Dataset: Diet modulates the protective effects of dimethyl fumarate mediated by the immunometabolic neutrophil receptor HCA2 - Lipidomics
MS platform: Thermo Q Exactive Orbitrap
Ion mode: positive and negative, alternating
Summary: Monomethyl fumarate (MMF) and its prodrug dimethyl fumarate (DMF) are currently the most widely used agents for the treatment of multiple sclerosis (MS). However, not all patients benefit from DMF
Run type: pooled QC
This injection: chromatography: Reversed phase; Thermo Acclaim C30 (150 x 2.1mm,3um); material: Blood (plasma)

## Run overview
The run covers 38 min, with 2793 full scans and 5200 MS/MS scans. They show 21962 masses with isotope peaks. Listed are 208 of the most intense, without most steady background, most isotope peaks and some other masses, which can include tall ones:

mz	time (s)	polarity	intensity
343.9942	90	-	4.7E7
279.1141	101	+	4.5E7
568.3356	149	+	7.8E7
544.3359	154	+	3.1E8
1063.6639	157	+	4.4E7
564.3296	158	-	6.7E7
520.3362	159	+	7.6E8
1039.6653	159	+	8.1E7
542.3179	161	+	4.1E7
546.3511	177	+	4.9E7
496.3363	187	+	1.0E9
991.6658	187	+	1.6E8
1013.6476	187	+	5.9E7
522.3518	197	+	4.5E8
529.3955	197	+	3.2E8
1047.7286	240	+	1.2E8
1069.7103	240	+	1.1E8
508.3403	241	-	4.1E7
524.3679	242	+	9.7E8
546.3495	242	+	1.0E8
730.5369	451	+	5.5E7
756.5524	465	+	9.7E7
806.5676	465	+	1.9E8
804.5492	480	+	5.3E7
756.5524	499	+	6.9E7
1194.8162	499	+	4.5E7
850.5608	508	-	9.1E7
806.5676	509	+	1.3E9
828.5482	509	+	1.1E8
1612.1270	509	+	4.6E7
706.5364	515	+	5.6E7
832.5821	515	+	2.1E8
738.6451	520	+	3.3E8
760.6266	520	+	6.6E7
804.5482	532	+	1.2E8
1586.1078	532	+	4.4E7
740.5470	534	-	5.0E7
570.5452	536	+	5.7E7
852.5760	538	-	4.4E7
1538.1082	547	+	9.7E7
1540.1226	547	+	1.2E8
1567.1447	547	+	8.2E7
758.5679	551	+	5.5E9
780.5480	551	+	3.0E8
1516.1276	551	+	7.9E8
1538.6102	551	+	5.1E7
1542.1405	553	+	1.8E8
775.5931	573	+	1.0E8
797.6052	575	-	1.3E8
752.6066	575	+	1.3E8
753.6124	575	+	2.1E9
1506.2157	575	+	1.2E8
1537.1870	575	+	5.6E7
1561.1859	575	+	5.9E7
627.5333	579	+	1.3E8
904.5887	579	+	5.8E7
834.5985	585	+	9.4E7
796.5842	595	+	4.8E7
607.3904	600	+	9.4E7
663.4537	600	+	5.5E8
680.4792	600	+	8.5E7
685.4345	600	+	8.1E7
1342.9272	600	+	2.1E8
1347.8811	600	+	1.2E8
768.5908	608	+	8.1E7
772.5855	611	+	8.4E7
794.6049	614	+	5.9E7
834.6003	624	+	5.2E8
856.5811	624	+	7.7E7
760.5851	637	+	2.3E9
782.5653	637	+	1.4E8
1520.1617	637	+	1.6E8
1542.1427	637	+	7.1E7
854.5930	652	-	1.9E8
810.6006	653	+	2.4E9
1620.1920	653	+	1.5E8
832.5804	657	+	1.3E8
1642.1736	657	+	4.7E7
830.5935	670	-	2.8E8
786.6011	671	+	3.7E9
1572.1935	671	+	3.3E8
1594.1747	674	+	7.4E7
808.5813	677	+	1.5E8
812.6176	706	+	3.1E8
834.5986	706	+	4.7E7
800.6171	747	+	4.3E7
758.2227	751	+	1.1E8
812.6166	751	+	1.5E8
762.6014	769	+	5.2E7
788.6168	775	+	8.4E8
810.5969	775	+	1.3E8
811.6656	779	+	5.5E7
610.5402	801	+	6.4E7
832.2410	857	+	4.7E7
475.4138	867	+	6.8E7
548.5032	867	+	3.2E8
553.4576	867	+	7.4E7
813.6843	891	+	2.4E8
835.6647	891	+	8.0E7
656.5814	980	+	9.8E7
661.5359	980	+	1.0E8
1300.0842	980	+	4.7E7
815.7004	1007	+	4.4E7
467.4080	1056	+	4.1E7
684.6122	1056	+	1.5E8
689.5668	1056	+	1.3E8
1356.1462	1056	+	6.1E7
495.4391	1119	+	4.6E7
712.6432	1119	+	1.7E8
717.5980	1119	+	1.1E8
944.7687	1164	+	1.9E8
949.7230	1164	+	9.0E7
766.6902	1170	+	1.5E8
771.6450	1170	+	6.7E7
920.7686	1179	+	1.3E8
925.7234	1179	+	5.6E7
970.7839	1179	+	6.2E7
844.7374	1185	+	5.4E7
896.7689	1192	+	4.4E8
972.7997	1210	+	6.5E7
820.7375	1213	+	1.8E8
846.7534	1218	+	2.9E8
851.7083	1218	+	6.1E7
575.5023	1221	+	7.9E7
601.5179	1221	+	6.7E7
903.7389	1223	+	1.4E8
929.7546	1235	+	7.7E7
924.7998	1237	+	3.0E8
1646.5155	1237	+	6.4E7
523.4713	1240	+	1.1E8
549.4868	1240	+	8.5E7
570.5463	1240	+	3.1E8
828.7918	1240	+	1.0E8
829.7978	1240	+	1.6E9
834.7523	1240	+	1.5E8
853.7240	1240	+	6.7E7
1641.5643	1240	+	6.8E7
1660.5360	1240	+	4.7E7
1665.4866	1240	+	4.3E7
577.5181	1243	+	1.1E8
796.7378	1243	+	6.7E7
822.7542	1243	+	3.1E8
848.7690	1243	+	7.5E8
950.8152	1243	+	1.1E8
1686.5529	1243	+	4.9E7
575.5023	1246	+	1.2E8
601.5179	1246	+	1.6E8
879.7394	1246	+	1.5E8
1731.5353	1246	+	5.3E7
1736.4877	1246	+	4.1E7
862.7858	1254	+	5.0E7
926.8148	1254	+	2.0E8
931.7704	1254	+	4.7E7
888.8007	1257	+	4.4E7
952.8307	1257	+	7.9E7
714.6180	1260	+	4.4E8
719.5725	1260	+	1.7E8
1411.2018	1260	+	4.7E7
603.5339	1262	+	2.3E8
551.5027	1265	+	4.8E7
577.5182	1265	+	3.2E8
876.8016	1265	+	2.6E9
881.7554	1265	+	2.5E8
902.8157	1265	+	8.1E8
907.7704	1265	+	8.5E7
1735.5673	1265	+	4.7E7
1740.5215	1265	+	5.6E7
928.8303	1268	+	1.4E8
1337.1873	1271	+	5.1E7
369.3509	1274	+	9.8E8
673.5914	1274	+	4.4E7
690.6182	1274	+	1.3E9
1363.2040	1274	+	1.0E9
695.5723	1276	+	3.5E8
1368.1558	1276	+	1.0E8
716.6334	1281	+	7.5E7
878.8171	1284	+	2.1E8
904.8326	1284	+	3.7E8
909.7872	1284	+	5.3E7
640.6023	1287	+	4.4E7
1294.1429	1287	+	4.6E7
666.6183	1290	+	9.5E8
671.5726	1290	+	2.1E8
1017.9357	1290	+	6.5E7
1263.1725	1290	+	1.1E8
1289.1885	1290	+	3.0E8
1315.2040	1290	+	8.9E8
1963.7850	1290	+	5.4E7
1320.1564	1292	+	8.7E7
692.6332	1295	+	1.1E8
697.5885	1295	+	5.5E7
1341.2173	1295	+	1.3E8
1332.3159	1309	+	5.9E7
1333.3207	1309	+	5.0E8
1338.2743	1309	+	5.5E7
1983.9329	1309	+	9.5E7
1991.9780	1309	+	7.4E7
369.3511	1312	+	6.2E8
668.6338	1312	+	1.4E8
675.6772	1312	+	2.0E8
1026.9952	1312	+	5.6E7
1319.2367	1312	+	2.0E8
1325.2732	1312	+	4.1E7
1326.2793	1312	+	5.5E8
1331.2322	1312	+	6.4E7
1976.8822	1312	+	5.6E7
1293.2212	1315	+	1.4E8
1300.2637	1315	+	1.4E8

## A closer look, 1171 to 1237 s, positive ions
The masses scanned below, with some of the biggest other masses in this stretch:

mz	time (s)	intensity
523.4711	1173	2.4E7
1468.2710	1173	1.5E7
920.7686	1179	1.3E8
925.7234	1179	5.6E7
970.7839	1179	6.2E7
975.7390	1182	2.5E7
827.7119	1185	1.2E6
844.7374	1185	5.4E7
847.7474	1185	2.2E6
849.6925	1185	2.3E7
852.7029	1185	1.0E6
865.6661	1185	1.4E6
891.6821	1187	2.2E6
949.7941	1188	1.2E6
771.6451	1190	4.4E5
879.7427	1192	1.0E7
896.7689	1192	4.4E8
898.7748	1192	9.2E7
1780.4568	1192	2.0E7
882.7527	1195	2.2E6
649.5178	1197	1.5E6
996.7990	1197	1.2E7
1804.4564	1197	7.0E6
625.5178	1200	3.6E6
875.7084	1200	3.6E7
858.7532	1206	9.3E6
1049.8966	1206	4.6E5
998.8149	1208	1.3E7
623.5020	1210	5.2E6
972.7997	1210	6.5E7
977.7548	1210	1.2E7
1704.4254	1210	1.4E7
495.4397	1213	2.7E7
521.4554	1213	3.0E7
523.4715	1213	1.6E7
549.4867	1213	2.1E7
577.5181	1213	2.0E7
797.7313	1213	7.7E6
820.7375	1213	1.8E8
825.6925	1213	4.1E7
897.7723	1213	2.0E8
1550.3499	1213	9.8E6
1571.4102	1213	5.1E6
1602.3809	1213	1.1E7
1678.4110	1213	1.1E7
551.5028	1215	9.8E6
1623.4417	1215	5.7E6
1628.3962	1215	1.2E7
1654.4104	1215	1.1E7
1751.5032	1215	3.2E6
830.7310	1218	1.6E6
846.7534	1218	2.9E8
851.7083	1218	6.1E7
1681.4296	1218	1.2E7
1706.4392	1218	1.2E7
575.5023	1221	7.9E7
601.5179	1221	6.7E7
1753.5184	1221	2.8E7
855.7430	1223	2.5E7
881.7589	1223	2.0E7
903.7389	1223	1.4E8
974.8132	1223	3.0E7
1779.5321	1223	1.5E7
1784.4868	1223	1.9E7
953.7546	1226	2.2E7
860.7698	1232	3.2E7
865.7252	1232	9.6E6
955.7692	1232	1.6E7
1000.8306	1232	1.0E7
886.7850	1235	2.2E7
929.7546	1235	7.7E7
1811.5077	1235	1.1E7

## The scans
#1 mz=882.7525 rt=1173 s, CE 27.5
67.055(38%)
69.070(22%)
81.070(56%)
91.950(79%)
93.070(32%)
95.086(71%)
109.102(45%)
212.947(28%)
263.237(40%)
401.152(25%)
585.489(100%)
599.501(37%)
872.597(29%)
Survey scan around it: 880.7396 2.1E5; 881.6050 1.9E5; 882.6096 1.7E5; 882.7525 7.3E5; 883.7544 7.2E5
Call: Level 3: TG 53:6 | C56H96O6 | [M+NH4]+.
Peak formulas, by exact mass:
- 599.501: C39H67O4+
- 585.489: C38H65O4+
- 263.237: C18H31O+
- 109.102: C8H13+
- 95.086: C7H11+
- 93.070: C7H9+
- 81.070: C6H9+
- 69.070: C5H9+
- 67.055: C5H7+

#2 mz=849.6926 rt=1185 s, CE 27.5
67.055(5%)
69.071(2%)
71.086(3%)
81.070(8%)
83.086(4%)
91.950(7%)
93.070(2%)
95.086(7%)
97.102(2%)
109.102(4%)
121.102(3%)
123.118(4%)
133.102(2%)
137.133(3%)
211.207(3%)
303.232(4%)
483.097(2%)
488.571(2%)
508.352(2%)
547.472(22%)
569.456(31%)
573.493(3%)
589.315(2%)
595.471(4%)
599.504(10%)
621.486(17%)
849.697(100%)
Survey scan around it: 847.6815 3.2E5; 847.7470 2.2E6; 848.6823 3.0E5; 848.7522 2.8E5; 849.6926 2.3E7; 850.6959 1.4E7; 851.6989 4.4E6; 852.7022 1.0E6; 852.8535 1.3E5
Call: Best ion formula, uncertain: C53H94NaO6+.
Peak formulas, by exact mass:
- 849.697: C53H94NaO6+ (precursor)
- 621.486: C39H66NaO4+
- 573.493: C37H65O4+
- 211.207: C14H27O+
- 137.133: C10H17+
- 133.102: C10H13+
- 123.118: C9H15+
- 121.102: C9H13+
- 109.102: C8H13+
- 97.102: C7H13+
- 95.086: C7H11+
- 93.070: C7H9+
- 83.086: C6H11+
- 81.070: C6H9+
- 71.086: C5H11+
- 69.071: C5H9+
- 67.055: C5H7+

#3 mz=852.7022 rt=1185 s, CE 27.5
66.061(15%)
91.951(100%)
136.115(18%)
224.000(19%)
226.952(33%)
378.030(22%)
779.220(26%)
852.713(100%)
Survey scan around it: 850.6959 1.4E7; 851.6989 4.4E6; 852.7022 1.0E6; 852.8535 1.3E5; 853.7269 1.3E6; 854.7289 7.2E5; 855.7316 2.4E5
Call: Best ion formula, uncertain: C52H95NNaO6+. Another ion of the same compound would help confirm this. Much of the strong signal is not assigned to this ion.

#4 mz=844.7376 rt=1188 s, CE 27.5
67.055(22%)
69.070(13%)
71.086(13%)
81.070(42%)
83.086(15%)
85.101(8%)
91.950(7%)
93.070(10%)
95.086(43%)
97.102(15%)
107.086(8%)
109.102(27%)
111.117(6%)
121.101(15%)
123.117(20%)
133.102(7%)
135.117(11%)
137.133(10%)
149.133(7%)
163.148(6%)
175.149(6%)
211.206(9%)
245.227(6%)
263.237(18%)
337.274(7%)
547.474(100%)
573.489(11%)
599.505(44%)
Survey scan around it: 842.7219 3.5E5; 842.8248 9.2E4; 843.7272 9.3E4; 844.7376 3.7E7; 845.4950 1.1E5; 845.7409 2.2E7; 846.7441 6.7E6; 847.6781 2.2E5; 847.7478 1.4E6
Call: Appears at about the same time as scan 2, and the two masses fit one molecule, C53H94O6, as [M+Na]+ there and [M+NH4]+ here. [M+NH4]+ of TG 50:4, C53H94O6 (rule-based lipid annotation). Only the total of carbons and double bonds is known.
Peak formulas, by exact mass:
- 599.505: C39H67O4+
- 573.489: C37H65O4+
- 547.474: C35H63O4+
- 337.274: C21H37O3+
- 263.237: C18H31O+
- 245.227: C18H29+
- 211.206: C14H27O+
- 175.149: C13H19+
- 163.148: C12H19+
- 149.133: C11H17+
- 137.133: C10H17+
- 135.117: C10H15+
- 133.102: C10H13+
- 123.117: C9H15+
- 121.101: C9H13+
- 111.117: C8H15+
- 109.102: C8H13+
- 107.086: C8H11+
- 97.102: C7H13+
- 95.086: C7H11+
- 93.070: C7H9+
- 85.101: C6H13+
- 83.086: C6H11+
- 81.070: C6H9+
- 71.086: C5H11+
- 69.070: C5H9+
- 67.055: C5H7+

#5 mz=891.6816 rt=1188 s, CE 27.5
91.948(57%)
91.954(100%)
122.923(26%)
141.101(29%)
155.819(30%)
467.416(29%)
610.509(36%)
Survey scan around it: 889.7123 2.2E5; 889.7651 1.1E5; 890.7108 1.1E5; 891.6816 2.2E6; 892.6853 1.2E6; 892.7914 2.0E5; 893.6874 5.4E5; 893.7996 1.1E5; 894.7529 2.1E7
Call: Ion formula C55H96KO6+; adduct and structure open. Another ion of the same compound would help confirm this. Much of the strong signal is not assigned to this ion.

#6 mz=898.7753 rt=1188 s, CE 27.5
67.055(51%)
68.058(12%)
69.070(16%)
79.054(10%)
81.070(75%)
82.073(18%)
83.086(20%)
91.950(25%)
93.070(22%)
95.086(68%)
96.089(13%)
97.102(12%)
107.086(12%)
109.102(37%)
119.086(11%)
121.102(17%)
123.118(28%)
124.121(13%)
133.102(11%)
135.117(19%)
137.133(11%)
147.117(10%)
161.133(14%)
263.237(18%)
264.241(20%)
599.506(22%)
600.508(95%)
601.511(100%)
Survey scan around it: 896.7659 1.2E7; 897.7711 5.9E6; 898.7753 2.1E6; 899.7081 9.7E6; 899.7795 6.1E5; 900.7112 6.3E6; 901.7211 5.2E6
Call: Ion formula C57H102NO6+; adduct and structure open. Likely class: Glycerolipids. What was isolated is the M+2 isotope of that ion.

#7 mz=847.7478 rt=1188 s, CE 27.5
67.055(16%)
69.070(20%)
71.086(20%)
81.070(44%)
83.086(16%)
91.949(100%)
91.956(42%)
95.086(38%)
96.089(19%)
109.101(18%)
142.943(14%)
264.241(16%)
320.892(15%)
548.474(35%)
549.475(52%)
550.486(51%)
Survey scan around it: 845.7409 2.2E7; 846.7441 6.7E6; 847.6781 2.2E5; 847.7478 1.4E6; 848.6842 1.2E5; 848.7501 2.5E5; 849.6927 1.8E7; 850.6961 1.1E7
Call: Ion formula C52H99N2O6+; adduct and structure open. Another ion of the same compound would help confirm this.
Peak formulas, by exact mass:
- 550.486: C34H64NO4+
- 549.475: C34H63NO4+•
- 109.101: C8H13+
- 95.086: C7H11+
- 83.086: C6H11+
- 81.070: C6H9+
- 71.086: C5H11+
- 69.070: C5H9+
- 67.055: C5H7+

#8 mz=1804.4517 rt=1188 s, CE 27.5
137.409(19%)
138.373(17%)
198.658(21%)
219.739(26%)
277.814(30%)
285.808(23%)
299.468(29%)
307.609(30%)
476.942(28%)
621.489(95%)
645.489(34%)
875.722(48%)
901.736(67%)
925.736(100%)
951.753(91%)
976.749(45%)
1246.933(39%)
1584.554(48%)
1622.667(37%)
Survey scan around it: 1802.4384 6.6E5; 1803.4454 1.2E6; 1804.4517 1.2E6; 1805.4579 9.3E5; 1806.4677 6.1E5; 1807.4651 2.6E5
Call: Best ion formula, uncertain: C116H196NaO12+. Another ion of the same compound would help confirm this. Much of the strong signal is not assigned to this ion.

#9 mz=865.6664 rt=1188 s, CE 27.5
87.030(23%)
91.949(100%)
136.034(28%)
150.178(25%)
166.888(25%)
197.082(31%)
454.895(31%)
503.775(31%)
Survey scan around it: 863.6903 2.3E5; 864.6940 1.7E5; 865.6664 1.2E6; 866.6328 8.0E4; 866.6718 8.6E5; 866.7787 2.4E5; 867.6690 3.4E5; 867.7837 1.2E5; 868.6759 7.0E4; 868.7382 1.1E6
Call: Elutes with scan 4, and the two masses fit one molecule, C53H94O6, as [M+NH4]+ there and [M+K]+ here. So this ion is probably C53H94KO6+.

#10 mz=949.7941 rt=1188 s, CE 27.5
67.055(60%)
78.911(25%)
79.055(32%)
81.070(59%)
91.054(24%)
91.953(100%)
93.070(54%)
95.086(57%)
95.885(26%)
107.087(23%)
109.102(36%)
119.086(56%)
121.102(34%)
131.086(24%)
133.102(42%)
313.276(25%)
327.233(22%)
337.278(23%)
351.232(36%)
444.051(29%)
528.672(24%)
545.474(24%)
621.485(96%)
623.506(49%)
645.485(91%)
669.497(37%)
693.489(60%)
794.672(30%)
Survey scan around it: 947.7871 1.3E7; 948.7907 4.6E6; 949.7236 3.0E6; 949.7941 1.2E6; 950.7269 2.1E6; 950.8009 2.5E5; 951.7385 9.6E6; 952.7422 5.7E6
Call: Ion formula C60H105N2O6+; adduct and structure open. Another ion of the same compound would help confirm this. The spectrum may be mixed.
Peak formulas, by exact mass:
- 794.672: C51H88NO5+
- 669.497: C41H67NO6+•
- 645.485: C38H65N2O6+
- 623.506: C41H67O4+
- 545.474: C39H61O+
- 351.232: C24H31O2+
- 337.278: C24H35N+•
- 327.233: C22H31O2+
- 313.276: C19H37O3+
- 133.102: C10H13+
- 131.086: C10H11+
- 121.102: C9H13+
- 119.086: C9H11+
- 109.102: C8H13+
- 107.087: C8H11+
- 95.086: C7H11+
- 93.070: C7H9+
- 91.054: C7H7+
- 81.070: C6H9+
- 79.055: C6H7+
- 67.055: C5H7+

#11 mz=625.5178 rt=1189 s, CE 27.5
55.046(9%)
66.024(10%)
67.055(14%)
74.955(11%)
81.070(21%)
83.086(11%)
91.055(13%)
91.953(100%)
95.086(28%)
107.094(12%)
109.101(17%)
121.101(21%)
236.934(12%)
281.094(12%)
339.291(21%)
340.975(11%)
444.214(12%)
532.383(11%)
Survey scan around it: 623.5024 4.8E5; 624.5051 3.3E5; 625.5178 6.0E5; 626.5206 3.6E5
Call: Ion formula C41H69O4+; adduct and structure open. A better scan would help confirm this. Much of the strong signal is not assigned to this ion.

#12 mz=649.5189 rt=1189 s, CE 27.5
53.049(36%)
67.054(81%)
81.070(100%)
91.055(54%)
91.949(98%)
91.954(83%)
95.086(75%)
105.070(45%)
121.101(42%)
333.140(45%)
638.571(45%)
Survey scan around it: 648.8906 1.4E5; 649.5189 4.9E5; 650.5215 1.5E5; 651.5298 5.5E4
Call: C43H69O4+; most likely C43H70O5 as [M+H-H2O]+. No structure assigned. A better scan would help confirm this.
Peak formulas, by exact mass:
- 121.101: C9H13+
- 105.070: C8H9+
- 95.086: C7H11+
- 91.055: C7H7+
- 81.070: C6H9+
- 67.054: C5H7+

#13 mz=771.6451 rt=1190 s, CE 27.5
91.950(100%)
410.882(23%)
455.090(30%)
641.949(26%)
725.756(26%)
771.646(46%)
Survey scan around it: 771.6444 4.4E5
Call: Ion formula C47H88NaO6+; adduct and structure open. Another ion of the same compound would help confirm this. Much of the strong signal is not assigned to this ion.

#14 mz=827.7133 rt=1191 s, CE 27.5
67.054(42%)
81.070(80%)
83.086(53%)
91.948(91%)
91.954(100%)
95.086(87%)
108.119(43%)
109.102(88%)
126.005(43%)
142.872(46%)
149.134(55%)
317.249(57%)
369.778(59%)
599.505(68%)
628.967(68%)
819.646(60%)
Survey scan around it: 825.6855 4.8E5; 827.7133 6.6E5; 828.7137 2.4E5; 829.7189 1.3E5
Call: Comes out with scan 4, and together they fit one molecule, C53H94O6, as [M+NH4]+ there and [M+H]+ here. The ion is then C53H95O6+.

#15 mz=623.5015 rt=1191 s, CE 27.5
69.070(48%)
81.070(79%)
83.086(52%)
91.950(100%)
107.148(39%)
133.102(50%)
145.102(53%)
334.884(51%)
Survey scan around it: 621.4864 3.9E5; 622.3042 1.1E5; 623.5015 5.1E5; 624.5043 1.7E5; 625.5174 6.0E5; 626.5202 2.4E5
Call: Ion formula C41H67O4+; adduct and structure open. A better scan would help confirm this.
Peak formulas, by exact mass:
- 145.102: C11H13+
- 133.102: C10H13+
- 83.086: C6H11+
- 81.070: C6H9+
- 69.070: C5H9+

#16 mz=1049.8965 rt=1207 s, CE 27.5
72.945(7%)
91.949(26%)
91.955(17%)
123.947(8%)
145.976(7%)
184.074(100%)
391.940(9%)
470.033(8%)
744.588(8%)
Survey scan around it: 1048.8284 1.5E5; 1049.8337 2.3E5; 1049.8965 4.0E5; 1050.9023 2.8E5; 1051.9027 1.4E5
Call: Best ion formula, uncertain: C63H122N2O7P+.
Peak formulas, by exact mass:
- 744.588: C42H83NO7P+
- 184.074: C5H15NO4P+

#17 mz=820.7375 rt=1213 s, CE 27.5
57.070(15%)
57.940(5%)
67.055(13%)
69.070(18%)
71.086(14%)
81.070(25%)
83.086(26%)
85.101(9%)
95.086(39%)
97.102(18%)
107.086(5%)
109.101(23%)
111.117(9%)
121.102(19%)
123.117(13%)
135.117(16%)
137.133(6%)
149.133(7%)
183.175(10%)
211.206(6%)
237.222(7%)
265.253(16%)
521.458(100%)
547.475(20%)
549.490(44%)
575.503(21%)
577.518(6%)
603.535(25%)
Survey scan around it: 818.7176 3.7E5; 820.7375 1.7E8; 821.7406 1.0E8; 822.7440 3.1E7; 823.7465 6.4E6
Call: [M+NH4]+ of TG 48:2, C51H94O6 (rule-based lipid annotation). Only the total of carbons and double bonds is known.
Peak formulas, by exact mass:
- 603.535: C39H71O4+
- 577.518: C37H69O4+
- 575.503: C37H67O4+
- 549.490: C35H65O4+
- 547.475: C35H63O4+
- 521.458: C33H61O4+
- 265.253: C18H33O+
- 237.222: C16H29O+
- 211.206: C14H27O+
- 183.175: C12H23O+
- 149.133: C11H17+
- 137.133: C10H17+
- 135.117: C10H15+
- 123.117: C9H15+
- 121.102: C9H13+
- 111.117: C8H15+
- 109.101: C8H13+
- 107.086: C8H11+
- 97.102: C7H13+
- 95.086: C7H11+
- 85.101: C6H13+
- 83.086: C6H11+
- 81.070: C6H9+
- 71.086: C5H11+
- 69.070: C5H9+
- 67.055: C5H7+
- 57.070: C4H9+

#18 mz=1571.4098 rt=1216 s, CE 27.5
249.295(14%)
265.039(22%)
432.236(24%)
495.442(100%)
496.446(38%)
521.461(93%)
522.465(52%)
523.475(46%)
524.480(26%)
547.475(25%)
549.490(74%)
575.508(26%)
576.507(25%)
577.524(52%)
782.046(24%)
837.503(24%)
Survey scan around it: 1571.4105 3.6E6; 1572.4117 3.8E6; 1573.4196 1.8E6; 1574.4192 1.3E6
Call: Ion formula C98H188NO12+; adduct and structure open. Another ion of the same compound would help confirm this. Much of the strong signal is not assigned to this ion.

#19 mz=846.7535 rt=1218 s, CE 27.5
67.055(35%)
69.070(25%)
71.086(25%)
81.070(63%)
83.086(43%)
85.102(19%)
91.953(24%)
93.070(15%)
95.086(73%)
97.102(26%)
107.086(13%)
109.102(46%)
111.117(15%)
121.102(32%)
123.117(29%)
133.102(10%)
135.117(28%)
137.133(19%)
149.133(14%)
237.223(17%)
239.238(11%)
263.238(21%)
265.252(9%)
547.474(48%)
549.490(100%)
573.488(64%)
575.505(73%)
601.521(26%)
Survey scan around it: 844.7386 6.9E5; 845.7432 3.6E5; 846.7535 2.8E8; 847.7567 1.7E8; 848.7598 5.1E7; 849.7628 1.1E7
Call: [M+NH4]+ of TG 50:3, C53H96O6 (rule-based lipid annotation).
Peak formulas, by exact mass:
- 601.521: C39H69O4+
- 575.505: C37H67O4+
- 573.488: C37H65O4+
- 549.490: C35H65O4+
- 547.474: C35H63O4+
- 265.252: C18H33O+
- 263.238: C18H31O+
- 239.238: C16H31O+
- 237.223: C16H29O+
- 149.133: C11H17+
- 137.133: C10H17+
- 135.117: C10H15+
- 133.102: C10H13+
- 123.117: C9H15+
- 121.102: C9H13+
- 111.117: C8H15+
- 109.102: C8H13+
- 107.086: C8H11+
- 97.102: C7H13+
- 95.086: C7H11+
- 93.070: C7H9+
- 85.102: C6H13+
- 83.086: C6H11+
- 81.070: C6H9+
- 71.086: C5H11+
- 69.070: C5H9+
- 67.055: C5H7+

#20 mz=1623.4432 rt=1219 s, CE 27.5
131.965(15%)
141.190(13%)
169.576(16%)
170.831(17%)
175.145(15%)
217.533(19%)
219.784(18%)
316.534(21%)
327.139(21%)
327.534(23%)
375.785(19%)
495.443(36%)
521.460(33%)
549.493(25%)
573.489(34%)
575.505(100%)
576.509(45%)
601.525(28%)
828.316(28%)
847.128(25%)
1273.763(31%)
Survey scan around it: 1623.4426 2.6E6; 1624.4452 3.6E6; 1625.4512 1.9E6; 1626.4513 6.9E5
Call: Elutes with scan 17, and together they fit one molecule, C51H94O6, as [M+NH4]+ there and [2M+NH4]+ here. So this ion is probably C102H192NO12+.

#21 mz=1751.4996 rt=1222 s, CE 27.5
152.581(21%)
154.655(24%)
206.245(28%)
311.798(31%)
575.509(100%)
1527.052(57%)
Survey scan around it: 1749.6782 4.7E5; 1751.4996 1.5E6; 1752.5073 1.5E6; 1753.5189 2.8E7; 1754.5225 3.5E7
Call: Best ion formula, uncertain: C112H200NO12+. Another ion of the same compound would help confirm this. Much of the strong signal is not assigned to this ion.

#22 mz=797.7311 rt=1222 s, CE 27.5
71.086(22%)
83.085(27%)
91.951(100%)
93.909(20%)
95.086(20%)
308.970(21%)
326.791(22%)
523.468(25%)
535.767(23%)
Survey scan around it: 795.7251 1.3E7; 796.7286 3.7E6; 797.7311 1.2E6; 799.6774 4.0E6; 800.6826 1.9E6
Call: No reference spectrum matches. Formula: undetermined.

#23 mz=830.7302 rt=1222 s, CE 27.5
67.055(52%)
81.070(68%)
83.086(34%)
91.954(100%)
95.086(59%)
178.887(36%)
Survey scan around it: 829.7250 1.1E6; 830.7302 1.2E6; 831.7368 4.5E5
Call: Ion formula C53H97O6+; adduct and structure open. Likely class: Glycerolipids. What was isolated is the M+1 isotope of that ion.

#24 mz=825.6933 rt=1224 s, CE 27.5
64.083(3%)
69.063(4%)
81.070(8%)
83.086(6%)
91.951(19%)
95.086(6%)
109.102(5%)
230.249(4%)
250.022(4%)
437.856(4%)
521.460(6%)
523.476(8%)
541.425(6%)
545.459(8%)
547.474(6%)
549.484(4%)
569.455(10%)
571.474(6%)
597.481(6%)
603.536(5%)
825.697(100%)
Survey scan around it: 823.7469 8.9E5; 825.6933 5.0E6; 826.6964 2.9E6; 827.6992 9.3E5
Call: Elutes with scan 17, and the two masses fit one molecule, C51H94O6, as [M+NH4]+ there and [M+Na]+ here. That would make the ion C51H94NaO6+.
Peak formulas, by exact mass:
- 825.697: C51H94NaO6+ (precursor)
- 569.455: C35H62NaO4+
- 549.484: C33H66NaO4+
- 541.425: C33H58NaO4+
- 523.476: C33H63O4+
- 521.460: C33H61O4+
- 109.102: C8H13+
- 95.086: C7H11+
- 83.086: C6H11+
- 81.070: C6H9+

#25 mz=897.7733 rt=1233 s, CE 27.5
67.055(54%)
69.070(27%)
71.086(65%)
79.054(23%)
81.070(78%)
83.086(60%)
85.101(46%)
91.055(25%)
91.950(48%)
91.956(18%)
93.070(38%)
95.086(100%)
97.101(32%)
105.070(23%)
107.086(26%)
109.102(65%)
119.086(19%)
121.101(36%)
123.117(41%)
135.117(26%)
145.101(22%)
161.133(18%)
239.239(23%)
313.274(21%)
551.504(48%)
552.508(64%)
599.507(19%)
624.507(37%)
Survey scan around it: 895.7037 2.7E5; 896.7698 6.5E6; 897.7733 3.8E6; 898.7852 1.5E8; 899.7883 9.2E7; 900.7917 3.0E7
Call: Best ion formula, uncertain: C57H102NO6+.

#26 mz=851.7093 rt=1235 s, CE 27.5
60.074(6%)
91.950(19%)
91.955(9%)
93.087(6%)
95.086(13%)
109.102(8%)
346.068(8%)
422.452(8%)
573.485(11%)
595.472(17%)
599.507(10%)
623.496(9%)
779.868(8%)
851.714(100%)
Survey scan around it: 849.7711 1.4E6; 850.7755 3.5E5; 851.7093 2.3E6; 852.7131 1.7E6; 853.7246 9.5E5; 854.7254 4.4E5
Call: This mass peaks at the same time as that of scan 19, and the two masses fit one molecule, C53H96O6, as [M+NH4]+ there and [M+Na]+ here. That would make the ion C53H96NaO6+.
Peak formulas, by exact mass:
- 851.714: C53H96NaO6+ (precursor)
- 595.472: C37H64NaO4+
- 573.485: C35H66NaO4+
- 109.102: C8H13+
- 95.086: C7H11+

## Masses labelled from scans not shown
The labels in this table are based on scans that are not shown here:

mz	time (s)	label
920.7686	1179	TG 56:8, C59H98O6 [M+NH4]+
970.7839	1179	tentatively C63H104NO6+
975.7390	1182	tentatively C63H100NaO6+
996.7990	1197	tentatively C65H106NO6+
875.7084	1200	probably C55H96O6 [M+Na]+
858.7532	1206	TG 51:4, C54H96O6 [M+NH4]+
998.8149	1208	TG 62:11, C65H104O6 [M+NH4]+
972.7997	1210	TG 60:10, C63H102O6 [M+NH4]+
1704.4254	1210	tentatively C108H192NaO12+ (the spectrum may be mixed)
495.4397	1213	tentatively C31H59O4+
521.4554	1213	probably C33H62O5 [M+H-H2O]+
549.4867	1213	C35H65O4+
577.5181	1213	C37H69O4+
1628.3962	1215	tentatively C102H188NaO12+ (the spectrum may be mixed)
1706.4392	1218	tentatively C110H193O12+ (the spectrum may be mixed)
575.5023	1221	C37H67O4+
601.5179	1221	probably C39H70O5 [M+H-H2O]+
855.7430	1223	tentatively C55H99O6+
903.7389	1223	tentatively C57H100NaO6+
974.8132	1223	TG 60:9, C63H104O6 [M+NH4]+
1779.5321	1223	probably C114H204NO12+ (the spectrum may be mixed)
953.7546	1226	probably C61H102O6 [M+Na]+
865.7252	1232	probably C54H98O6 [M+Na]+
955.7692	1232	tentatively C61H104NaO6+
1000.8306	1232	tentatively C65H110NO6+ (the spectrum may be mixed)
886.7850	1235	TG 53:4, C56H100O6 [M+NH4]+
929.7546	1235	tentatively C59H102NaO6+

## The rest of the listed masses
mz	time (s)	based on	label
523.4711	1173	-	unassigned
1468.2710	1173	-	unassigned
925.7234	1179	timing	probably [M+Na]+ of the molecule that gives 920.7686 (TG 56:8)
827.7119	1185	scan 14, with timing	probably [M+H]+ of the molecule that gives 844.7374 (TG 50:4)
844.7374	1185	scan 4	TG 50:4, C53H94O6 [M+NH4]+
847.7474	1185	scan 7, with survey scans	probably an isotope peak of 844.7374, and not the ion that its scan alone suggests
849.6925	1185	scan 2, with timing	probably [M+Na]+ of the molecule that gives 844.7374 (TG 50:4)
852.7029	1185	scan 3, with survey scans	probably an isotope peak of 849.6925, and not the ion that its scan alone suggests
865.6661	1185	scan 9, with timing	probably [M+K]+ of the molecule that gives 844.7374 (TG 50:4)
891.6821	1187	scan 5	probably C55H96KO6+ (the spectrum may be mixed)
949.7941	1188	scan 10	probably C60H105N2O6+ (the spectrum may be mixed)
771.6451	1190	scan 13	probably C47H88NaO6+ (the spectrum may be mixed)
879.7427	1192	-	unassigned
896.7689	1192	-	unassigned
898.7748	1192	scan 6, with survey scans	probably an isotope peak of 896.7689
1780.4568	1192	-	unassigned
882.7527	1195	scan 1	TG 53:6, C56H96O6 [M+NH4]+
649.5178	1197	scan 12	probably C43H70O5 [M+H-H2O]+
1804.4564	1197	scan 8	tentatively C116H196NaO12+ (the spectrum may be mixed)
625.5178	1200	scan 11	probably C41H69O4+ (the spectrum may be mixed)
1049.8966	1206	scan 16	tentatively C63H122N2O7P+
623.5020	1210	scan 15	probably C41H67O4+
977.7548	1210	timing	probably [M+Na]+ of the molecule that gives 972.7997 (TG 60:10)
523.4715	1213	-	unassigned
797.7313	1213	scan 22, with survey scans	probably an isotope peak of 794.7220
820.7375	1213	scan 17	TG 48:2, C51H94O6 [M+NH4]+
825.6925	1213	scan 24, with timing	probably [M+Na]+ of the molecule that gives 820.7375 (TG 48:2)
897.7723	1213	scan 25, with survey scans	probably an isotope peak of 896.7691
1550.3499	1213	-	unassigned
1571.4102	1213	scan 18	probably C98H188NO12+ (the spectrum may be mixed)
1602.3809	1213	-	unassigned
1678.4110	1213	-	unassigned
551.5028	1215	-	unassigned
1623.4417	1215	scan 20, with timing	probably [2M+NH4]+ of the molecule that gives 820.7375 (TG 48:2)
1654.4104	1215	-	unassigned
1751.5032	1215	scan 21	tentatively C112H200NO12+ (the spectrum may be mixed)
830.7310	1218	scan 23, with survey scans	probably an isotope peak of 829.7266
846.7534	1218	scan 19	TG 50:3, C53H96O6 [M+NH4]+
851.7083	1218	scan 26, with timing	probably [M+Na]+ of the molecule that gives 846.7534 (TG 50:3)
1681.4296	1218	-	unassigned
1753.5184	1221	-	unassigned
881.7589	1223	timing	probably [M+H]+ of the molecule that gives 903.7389 (tentatively C57H100O6)
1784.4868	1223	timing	probably [2M+Na]+ of the molecule that gives 903.7389 (tentatively C57H100O6)
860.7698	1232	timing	probably [M+NH4]+ of the molecule that gives 865.7252 (C54H98O6)
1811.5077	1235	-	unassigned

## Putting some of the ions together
- At 1179 s, 2 masses probably come from one molecule, TG 56:8 (C59H98O6): 920.7686 [M+NH4]+ and 925.7234 [M+Na]+.
- At 1185 s, 4 masses probably come from one molecule, TG 50:4 (C53H94O6): 844.7374 [M+NH4]+, 827.7119 [M+H]+, 849.6925 [M+Na]+ and 865.6661 [M+K]+.
- At 1210 s, 2 masses probably come from one molecule, TG 60:10 (C63H102O6): 972.7997 [M+NH4]+ and 977.7548 [M+Na]+.
- At 1213 s, 3 masses probably come from one molecule, TG 48:2 (C51H94O6): 820.7375 [M+NH4]+, 825.6925 [M+Na]+ and 1623.4417 [2M+NH4]+.
- At 1218 s, 2 masses probably come from one molecule, TG 50:3 (C53H96O6): 846.7534 [M+NH4]+ and 851.7083 [M+Na]+.
- At 1223 s, 3 masses probably come from one molecule, C57H100O6: 903.7389 [M+Na]+, 881.7589 [M+H]+ and 1784.4868 [2M+Na]+.
- At 1232 s, 2 masses probably come from one molecule, C54H98O6: 865.7252 [M+Na]+ and 860.7698 [M+NH4]+.